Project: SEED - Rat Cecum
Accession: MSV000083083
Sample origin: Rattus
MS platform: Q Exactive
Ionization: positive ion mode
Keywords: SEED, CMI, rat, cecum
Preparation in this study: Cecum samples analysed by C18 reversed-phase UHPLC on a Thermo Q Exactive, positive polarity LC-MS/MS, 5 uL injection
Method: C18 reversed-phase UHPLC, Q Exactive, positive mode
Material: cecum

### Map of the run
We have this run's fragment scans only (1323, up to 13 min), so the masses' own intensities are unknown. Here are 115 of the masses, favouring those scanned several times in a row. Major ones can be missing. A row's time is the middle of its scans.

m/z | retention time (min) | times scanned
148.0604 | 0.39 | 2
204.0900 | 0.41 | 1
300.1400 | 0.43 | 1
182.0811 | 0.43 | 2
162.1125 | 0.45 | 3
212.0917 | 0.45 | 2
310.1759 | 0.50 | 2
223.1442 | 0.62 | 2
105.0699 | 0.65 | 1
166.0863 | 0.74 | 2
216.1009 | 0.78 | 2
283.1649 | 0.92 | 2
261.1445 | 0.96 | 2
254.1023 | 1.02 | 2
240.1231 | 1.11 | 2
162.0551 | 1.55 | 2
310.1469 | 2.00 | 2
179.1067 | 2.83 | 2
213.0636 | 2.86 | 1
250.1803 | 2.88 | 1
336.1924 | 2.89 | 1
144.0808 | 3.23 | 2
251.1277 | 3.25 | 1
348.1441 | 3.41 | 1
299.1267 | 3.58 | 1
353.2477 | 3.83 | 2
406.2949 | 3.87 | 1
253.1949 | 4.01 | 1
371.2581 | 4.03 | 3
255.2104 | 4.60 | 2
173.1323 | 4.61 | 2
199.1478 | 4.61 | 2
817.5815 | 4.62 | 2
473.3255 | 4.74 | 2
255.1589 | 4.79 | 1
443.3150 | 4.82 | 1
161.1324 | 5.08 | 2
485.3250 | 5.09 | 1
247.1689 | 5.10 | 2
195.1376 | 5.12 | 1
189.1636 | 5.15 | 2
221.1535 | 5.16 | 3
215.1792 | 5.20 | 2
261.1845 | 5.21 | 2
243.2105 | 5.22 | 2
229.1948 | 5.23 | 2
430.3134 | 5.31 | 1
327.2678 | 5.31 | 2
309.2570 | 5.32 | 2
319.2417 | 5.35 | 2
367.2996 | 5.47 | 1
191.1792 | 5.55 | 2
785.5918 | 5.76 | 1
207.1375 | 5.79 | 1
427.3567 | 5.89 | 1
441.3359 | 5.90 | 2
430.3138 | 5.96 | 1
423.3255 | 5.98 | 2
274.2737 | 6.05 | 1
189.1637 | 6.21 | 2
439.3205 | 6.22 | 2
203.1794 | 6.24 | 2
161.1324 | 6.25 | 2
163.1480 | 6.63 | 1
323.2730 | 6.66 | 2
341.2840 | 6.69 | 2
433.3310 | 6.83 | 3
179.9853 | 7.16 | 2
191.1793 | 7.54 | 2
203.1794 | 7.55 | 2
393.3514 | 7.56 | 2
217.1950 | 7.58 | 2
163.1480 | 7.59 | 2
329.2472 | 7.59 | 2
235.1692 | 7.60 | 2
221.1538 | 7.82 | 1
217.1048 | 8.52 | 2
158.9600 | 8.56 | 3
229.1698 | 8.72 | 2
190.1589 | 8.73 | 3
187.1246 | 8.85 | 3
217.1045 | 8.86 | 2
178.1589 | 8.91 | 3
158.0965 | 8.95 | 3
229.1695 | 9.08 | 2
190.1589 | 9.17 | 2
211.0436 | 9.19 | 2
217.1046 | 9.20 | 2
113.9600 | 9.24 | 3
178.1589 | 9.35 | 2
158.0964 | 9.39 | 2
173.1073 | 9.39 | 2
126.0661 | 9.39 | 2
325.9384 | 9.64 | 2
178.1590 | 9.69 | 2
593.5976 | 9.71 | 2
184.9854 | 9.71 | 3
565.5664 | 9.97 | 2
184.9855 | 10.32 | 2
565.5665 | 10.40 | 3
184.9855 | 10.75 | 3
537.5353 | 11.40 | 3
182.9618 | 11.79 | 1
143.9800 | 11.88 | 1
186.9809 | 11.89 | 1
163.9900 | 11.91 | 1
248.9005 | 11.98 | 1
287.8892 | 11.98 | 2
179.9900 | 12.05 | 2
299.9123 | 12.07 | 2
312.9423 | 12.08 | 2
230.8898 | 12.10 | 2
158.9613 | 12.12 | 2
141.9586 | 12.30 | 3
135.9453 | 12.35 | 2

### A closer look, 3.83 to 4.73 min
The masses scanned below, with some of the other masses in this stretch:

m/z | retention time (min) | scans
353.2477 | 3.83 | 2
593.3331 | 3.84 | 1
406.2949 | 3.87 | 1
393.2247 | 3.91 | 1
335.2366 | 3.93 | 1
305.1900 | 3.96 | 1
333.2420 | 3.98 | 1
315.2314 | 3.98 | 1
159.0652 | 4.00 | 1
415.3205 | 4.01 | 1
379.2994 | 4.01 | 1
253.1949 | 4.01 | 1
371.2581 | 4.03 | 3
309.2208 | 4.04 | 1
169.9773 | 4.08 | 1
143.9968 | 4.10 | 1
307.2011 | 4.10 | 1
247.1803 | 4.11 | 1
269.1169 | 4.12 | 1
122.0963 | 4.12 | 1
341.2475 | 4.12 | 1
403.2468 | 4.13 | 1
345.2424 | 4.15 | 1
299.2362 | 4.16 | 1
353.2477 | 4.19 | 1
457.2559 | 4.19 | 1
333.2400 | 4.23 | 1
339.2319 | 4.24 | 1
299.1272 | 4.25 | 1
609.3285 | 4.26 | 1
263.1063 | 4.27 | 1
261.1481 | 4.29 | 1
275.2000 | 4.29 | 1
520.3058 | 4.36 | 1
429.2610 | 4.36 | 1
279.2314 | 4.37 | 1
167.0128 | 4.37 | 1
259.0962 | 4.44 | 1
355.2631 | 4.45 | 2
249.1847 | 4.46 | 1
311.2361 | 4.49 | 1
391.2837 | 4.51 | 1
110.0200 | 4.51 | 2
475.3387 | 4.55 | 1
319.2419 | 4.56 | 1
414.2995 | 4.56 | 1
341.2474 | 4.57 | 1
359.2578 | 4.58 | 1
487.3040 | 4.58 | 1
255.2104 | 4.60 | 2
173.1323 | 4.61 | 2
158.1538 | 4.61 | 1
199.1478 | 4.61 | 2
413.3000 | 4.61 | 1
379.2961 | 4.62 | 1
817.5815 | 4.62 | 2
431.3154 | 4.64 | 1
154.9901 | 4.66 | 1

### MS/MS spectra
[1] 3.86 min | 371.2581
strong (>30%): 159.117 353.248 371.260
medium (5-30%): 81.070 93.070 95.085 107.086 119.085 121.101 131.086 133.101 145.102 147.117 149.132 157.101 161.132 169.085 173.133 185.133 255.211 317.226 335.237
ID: Level 3: related to the [M+H-2H2O]+ ion of Muricholic acid, CC(CCC(=O)O)C1CCC2C3C(O)C(O)C4CC(O)CCC4(C)C3CCC12C, with -H2 (-2.0157 Da). That gives C24H35O3+. The scaffold is a hypothesis.
Annotated peaks:
  371.260 = C24H35O3+ precursor
  353.248 = C24H33O2+ (loss of H2O)
  335.237 = C24H31O+ (loss of 2 H2O)
  317.226 = C24H29+ (loss of 3 H2O)
  255.211 = C19H27+ (loss of C5H8O3)
  185.133 = C14H17+ (loss of C10H18O3)
  173.133 = C13H17+ (loss of C11H18O3)
  161.132 = C12H17+
  159.117 = C12H15+
  157.101 = C12H13+
  149.132 = C11H17+
  147.117 = C11H15+
  145.102 = C11H13+
  133.101 = C10H13+
  131.086 = C10H11+
  121.101 = C9H13+
  119.085 = C9H11+
  107.086 = C8H11+
  95.085 = C7H11+
  93.070 = C7H9+
  81.070 = C6H9+

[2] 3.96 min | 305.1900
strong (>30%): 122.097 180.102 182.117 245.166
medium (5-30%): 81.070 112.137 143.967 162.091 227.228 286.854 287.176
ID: Low-mass fragments fit 81.070 C6H9+. No formula scored well. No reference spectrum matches.

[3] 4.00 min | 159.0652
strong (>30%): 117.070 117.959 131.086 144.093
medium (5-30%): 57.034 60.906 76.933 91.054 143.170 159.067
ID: Ion formula probably C7H11O4+. This scan alone may not settle the call.

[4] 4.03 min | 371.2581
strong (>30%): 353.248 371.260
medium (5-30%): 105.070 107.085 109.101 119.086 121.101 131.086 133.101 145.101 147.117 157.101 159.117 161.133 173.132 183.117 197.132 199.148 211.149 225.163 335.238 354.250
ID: Ion formula C24H35O3+; adduct and structure open. Confidence 1.00. Class: Steroids and steroid derivatives.
Annotated peaks:
  371.260 = C24H35O3+ precursor
  353.248 = C24H33O2+ (loss of H2O)
  335.238 = C24H31O+ (loss of 2 H2O)
  225.163 = C17H21+ (loss of C7H14O3)
  211.149 = C16H19+ (loss of C8H16O3)
  199.148 = C15H19+ (loss of C9H16O3)
  197.132 = C15H17+ (loss of C9H18O3)
  183.117 = C14H15+ (loss of C10H20O3)
  173.132 = C13H17+ (loss of C11H18O3)
  161.133 = C12H17+
  159.117 = C12H15+
  157.101 = C12H13+
  147.117 = C11H15+
  145.101 = C11H13+
  133.101 = C10H13+
  131.086 = C10H11+
  121.101 = C9H13+
  119.086 = C9H11+
  109.101 = C8H13+
  107.085 = C8H11+
  105.070 = C8H9+

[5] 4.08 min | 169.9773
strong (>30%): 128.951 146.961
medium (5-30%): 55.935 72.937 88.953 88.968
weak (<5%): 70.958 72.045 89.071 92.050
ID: Likely inorganic or metal-containing ion. Confidence 0.80.

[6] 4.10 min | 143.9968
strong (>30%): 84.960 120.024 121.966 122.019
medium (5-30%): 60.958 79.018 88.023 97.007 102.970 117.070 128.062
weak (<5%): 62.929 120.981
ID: Likely inorganic or metal-containing ion. This scan alone may not settle the call. Confidence 0.78.

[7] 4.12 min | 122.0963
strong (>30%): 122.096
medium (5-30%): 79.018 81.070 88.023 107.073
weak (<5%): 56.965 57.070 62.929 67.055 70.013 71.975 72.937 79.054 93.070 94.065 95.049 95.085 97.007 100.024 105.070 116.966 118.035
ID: Ion formula C8H12N+; adduct and structure open.

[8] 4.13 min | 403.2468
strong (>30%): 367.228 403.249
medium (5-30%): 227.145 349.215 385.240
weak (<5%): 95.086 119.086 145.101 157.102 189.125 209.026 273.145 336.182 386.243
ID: Ion formula C24H35O5+; adduct and structure open. Confidence 0.97. Class: Steroids and steroid derivatives. This scan alone may not settle the call.
Ranked candidates for C24H34O5 [M+H]+:
  Dehydrocholic acid, CC(CCC(=O)O)C1CCC2C3C(=O)CC4CC(=O)CCC4(C)C3CC(=O)C12C 0.27
  CC(CCC(=O)O)CC12CCCC1C1C(=O)CC3CC(=O)CCC3(C)C1CC2=O 0.03
  other 0.70
Annotated peaks:
  403.249 = C24H35O5+ precursor
  367.228 = C24H31O3+ (loss of 2 H2O)
  349.215 = C24H29O2+ (loss of 3 H2O)
  157.102 = C12H13+
  145.101 = C11H13+
  119.086 = C9H11+
  95.086 = C7H11+

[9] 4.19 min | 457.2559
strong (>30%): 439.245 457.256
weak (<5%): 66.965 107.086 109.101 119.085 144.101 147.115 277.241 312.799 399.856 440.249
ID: Ion C25H38NaO6+, likely [M+Na]+ of C25H38O6; structure open. Confidence 0.89.
Annotated peaks:
  457.256 = C25H38NaO6+ precursor
  439.245 = C25H36NaO5+ (loss of H2O)
  119.085 = C9H11+
  109.101 = C8H13+
  107.086 = C8H11+

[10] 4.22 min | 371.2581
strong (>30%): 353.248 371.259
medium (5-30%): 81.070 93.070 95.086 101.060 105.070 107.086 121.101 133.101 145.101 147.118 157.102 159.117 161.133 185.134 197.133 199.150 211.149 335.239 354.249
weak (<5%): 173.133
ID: Ion formula C24H35O3+; adduct and structure open. Confidence 1.00.
Annotated peaks:
  371.259 = C24H35O3+ precursor
  353.248 = C24H33O2+ (loss of H2O)
  211.149 = C16H19+ (loss of C8H16O3)
  197.133 = C15H17+ (loss of C9H18O3)
  173.133 = C13H17+ (loss of C11H18O3)
  161.133 = C12H17+
  159.117 = C12H15+
  157.102 = C12H13+
  147.118 = C11H15+
  145.101 = C11H13+
  133.101 = C10H13+
  121.101 = C9H13+
  107.086 = C8H11+
  105.070 = C8H9+
  101.060 = C5H9O2+
  95.086 = C7H11+
  93.070 = C7H9+
  81.070 = C6H9+

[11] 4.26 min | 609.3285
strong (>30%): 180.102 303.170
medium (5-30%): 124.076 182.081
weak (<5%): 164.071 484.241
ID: Ion C33H45N4O7+, likely [M+H]+ of C33H44N4O7; structure open. Confidence 0.87.
Annotated peaks:
  303.170 = C17H23N2O3+
  182.081 = C9H12NO3+
  180.102 = C10H14NO2+
  164.071 = C9H10NO2+
  124.076 = C7H10NO+

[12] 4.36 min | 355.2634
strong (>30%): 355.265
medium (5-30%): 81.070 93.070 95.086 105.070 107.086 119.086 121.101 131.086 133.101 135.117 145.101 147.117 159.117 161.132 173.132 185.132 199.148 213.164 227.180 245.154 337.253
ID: Ion formula C24H35O2+; adduct and structure open. Confidence 1.00.
Annotated peaks:
  355.265 = C24H35O2+ precursor
  337.253 = C24H33O+ (loss of H2O)
  245.154 = C16H21O2+ (loss of C8H14)
  227.180 = C17H23+ (loss of C7H12O2)
  213.164 = C16H21+ (loss of C8H14O2)
  199.148 = C15H19+ (loss of C9H16O2)
  185.132 = C14H17+ (loss of C10H18O2)
  173.132 = C13H17+ (loss of C11H18O2)
  161.132 = C12H17+ (loss of C12H18O2)
  159.117 = C12H15+ (loss of C12H20O2)
  147.117 = C11H15+
  145.101 = C11H13+
  135.117 = C10H15+
  133.101 = C10H13+
  131.086 = C10H11+
  121.101 = C9H13+
  119.086 = C9H11+
  107.086 = C8H11+
  105.070 = C8H9+
  95.086 = C7H11+
  93.070 = C7H9+
  81.070 = C6H9+

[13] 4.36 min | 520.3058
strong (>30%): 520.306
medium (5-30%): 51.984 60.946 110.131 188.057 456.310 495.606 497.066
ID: Ion formula probably C27H47NNaO5S+. This scan alone may not settle the call.

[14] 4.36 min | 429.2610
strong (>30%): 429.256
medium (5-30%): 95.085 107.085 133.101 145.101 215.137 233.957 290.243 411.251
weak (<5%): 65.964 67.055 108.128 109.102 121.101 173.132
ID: Precursor loses H2O to 411.251. Formula candidates: C19H42O8P+ 0.60. If right, neutral C19H41O8P, [M+H]+. If C19H42O8P+: fragment formulas: 411.251 C19H40O7P+, 173.132 C13H17+, 145.101 C11H13+, 133.101 C10H13+, 121.101 C9H13+, 109.102 C8H13+, 107.085 C8H11+, 95.085 C7H11+, 67.055 C5H7+. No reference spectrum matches.

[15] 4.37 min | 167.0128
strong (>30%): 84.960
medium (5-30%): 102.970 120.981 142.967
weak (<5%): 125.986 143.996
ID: Likely inorganic or metal-containing ion. Confidence 0.80.

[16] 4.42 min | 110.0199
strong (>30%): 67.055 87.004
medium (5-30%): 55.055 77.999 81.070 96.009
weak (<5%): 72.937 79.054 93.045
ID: Likely inorganic or metal-containing ion. This scan alone may not settle the call. Confidence 0.90.

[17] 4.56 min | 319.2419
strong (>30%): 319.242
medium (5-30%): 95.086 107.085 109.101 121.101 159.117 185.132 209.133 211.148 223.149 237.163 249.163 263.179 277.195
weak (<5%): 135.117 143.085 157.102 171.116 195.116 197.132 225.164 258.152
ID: Ion formula probably C24H31+. Confidence 0.77.
Annotated peaks:
  319.242 = C24H31+ precursor
  277.195 = C21H25+ (loss of C3H6)
  263.179 = C20H23+ (loss of C4H8)
  249.163 = C19H21+ (loss of C5H10)
  237.163 = C18H21+ (loss of C6H10)
  225.164 = C17H21+ (loss of C7H10)
  223.149 = C17H19+ (loss of C7H12)
  211.148 = C16H19+ (loss of C8H12)
  209.133 = C16H17+ (loss of C8H14)
  197.132 = C15H17+ (loss of C9H14)
  195.116 = C15H15+ (loss of C9H16)
  185.132 = C14H17+ (loss of C10H14)
  171.116 = C13H15+ (loss of C11H16)
  159.117 = C12H15+ (loss of C12H16)
  157.102 = C12H13+ (loss of C12H18)
  143.085 = C11H11+ (loss of C13H20)
  135.117 = C10H15+ (loss of C14H16)
  121.101 = C9H13+ (loss of C15H18)
  109.101 = C8H13+
  107.085 = C8H11+
  95.086 = C7H11+

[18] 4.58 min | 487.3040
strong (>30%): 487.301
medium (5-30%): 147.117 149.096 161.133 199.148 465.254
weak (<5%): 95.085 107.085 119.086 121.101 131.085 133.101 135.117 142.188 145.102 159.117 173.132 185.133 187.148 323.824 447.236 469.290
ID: Formula candidates: C29H43O6+ 0.84. If C29H43O6+: fragment formulas: 199.148 C15H19+, 187.148 C14H19+, 185.133 C14H17+, 173.132 C13H17+, 161.133 C12H17+, 159.117 C12H15+, 149.096 C10H13O+, 147.117 C11H15+, 145.102 C11H13+, 135.117 C10H15+, 133.101 C10H13+, 131.085 C10H11+, 121.101 C9H13+, 119.086 C9H11+, 107.085 C8H11+, 95.085 C7H11+. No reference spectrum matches.

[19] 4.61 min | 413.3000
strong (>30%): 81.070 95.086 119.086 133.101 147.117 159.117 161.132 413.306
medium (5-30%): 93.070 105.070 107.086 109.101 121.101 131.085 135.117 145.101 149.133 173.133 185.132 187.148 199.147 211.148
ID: Low-mass fragments fit 173.133 C13H17+, 161.132 C12H17+, 159.117 C12H15+, 149.133 C11H17+, 147.117 C11H15+, 145.101 C11H13+, 135.117 C10H15+, 133.101 C10H13+, 131.085 C10H11+, 121.101 C9H13+, 119.086 C9H11+, 109.101 C8H13+, 107.086 C8H11+, 105.070 C8H9+, 95.086 C7H11+, 93.070 C7H9+, 81.070 C6H9+. Formula candidates: C22H41N2O5+ 0.48. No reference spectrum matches.

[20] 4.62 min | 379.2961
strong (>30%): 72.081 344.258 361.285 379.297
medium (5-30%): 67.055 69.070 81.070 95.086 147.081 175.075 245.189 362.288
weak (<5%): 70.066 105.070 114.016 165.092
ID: Ion C22H39N2O3+, likely [M+H]+ of C22H38N2O3; structure open. Confidence 0.88.
Annotated peaks:
  379.297 = C22H39N2O3+ precursor
  361.285 = C22H37N2O2+ (loss of H2O)
  344.258 = C22H34NO2+ (loss of H2O + NH3)
  245.189 = C17H25O+ (loss of C5H14N2O2)
  175.075 = C11H11O2+
  147.081 = C10H11O+
  105.070 = C8H9+
  95.086 = C7H11+
  81.070 = C6H9+
  72.081 = C4H10N+
  70.066 = C4H8N+
  69.070 = C5H9+
  67.055 = C5H7+

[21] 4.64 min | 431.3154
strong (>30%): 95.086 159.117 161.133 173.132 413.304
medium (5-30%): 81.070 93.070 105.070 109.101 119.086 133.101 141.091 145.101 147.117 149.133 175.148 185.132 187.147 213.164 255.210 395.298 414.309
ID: Likely CC(CCCC(CO)C(=O)O)C1CCC2C3C(O)CC4CC(O)CCC4(C)C3CC(O)C12C or a close isomer (C27H46O6, [M+H-2H2O]+). Confidence 0.86.
Ranked candidates for C27H46O6 [M+H-2H2O]+:
  CC(CCCC(CO)C(=O)O)C1CCC2C3C(O)CC4CC(O)CCC4(C)C3CC(O)C12C 0.31
  CC(CCC(O)C(C)C(=O)O)C1CCC2C3C(O)CC4CC(O)CCC4(C)C3CC(O)C12C 0.07
  CC(CC(O)CC(C)C1CCC2C3C(O)CC4CC(O)CCC4(C)C3CC(O)C12C)C(=O)O 0.04
  other 0.58
Annotated peaks:
  413.304 = C27H41O3+ (loss of H2O)
  213.164 = C16H21+
  187.147 = C14H19+
  185.132 = C14H17+
  175.148 = C13H19+
  173.132 = C13H17+
  161.133 = C12H17+
  159.117 = C12H15+
  149.133 = C11H17+
  147.117 = C11H15+
  145.101 = C11H13+
  141.091 = C8H13O2+
  133.101 = C10H13+
  119.086 = C9H11+
  109.101 = C8H13+
  105.070 = C8H9+
  95.086 = C7H11+
  93.070 = C7H9+
  81.070 = C6H9+

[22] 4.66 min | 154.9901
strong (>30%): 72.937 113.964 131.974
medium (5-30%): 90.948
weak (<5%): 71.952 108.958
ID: Likely inorganic or metal-containing ion. Confidence 0.80.

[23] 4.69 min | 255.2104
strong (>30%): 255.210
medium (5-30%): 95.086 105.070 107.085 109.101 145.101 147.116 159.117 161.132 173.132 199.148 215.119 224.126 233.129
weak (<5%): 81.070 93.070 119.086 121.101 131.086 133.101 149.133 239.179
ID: Ion formula C19H27+; adduct and structure open. Confidence 0.96.
Ranked candidates:
  Androsterone, CC12CCC3C(CCC4CC(O)CCC43C)C1CCC2=O as [M+H-2H2O]+ 0.17
  CC12CCCC1C1=CC=C3C=CCCC3(C)C1CC2 as [M+H]+ 0.16
  other 0.67
Annotated peaks:
  255.210 = C19H27+ precursor
  239.179 = C18H23+ (loss of CH4)
  199.148 = C15H19+ (loss of C4H8)
  173.132 = C13H17+ (loss of C6H10)
  161.132 = C12H17+ (loss of C7H10)
  159.117 = C12H15+ (loss of C7H12)
  149.133 = C11H17+ (loss of C8H10)
  147.116 = C11H15+ (loss of C8H12)
  145.101 = C11H13+ (loss of C8H14)
  133.101 = C10H13+ (loss of C9H14)
  131.086 = C10H11+ (loss of C9H16)
  121.101 = C9H13+ (loss of C10H14)
  119.086 = C9H11+ (loss of C10H16)
  109.101 = C8H13+ (loss of C11H14)
  107.085 = C8H11+ (loss of C11H16)
  105.070 = C8H9+ (loss of C11H18)
  95.086 = C7H11+ (loss of C12H16)
  93.070 = C7H9+ (loss of C12H18)
  81.070 = C6H9+ (loss of C13H18)

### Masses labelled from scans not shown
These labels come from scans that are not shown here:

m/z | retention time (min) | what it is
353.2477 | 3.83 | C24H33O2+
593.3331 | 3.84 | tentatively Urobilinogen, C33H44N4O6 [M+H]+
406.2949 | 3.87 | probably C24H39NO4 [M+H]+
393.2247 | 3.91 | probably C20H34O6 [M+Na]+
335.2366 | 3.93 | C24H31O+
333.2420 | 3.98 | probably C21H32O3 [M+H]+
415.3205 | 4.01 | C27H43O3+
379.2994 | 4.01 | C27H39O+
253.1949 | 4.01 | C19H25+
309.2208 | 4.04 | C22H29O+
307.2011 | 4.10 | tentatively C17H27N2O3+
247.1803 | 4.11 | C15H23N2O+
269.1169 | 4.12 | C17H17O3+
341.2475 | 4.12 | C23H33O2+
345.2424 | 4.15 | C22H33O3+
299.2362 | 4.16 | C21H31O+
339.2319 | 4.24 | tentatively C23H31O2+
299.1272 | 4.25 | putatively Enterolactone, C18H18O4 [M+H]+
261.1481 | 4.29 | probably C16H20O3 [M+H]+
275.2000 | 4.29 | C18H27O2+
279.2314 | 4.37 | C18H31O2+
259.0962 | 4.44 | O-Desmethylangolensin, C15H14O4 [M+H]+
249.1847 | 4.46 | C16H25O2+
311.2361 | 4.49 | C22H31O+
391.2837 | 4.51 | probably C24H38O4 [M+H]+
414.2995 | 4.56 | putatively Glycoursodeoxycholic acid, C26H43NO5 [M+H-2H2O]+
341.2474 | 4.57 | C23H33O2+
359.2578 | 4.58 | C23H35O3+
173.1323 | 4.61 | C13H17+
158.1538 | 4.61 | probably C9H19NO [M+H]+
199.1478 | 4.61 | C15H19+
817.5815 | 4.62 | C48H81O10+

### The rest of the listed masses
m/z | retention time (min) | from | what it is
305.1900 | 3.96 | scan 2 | unlabelled
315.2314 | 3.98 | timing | probably [M+H-H2O]+ of the molecule that gives 333.2420 (C21H32O3)
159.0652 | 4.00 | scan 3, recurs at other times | tentatively C7H11O4+ (perhaps background, or a peak's tail)
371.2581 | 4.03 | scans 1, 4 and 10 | C24H35O3+
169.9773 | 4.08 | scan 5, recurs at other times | probably an inorganic or metal-containing ion (perhaps background, or a peak's tail)
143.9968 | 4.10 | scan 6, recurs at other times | probably an inorganic or metal-containing ion (perhaps background, or a peak's tail)
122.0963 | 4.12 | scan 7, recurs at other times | probably C8H12N+ (perhaps background, or a peak's tail)
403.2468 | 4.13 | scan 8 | probably C24H35O5+
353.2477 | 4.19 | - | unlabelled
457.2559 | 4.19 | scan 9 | probably C25H38O6 [M+Na]+
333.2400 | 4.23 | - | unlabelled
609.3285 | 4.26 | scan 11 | probably C33H44N4O7 [M+H]+
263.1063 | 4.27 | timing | probably [M+H-2H2O]+ of the molecule that gives 299.1272 (putatively Enterolactone)
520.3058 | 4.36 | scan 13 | tentatively C27H47NNaO5S+
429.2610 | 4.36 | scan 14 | unlabelled
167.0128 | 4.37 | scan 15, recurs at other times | probably an inorganic or metal-containing ion (perhaps background, or a peak's tail)
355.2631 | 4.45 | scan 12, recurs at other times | C24H35O2+ (perhaps background, or a peak's tail)
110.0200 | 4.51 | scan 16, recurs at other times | probably an inorganic or metal-containing ion (perhaps background, or a peak's tail)
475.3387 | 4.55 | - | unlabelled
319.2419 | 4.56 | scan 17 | tentatively C24H31+
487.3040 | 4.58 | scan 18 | unlabelled
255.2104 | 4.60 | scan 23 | C19H27+
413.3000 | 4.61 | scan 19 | unlabelled
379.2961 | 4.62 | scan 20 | probably C22H38N2O3 [M+H]+
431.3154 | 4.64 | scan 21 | likely CC(CCCC(CO)C(=O)O)C1CCC2C3C(O)CC4CC(O)CCC4(C)C3CC(O)C12C or an isomer, C27H46O6 [M+H-2H2O]+
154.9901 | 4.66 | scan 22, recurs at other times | probably an inorganic or metal-containing ion (perhaps background, or a peak's tail)

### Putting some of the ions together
- At 3.98 min, 2 masses probably come from one molecule, C21H32O3: 333.2420 [M+H]+ and 315.2314 [M+H-H2O]+.
- At 4.25 min, 2 masses probably come from one molecule, putatively Enterolactone (C18H18O4): 299.1272 [M+H]+ and 263.1063 [M+H-2H2O]+.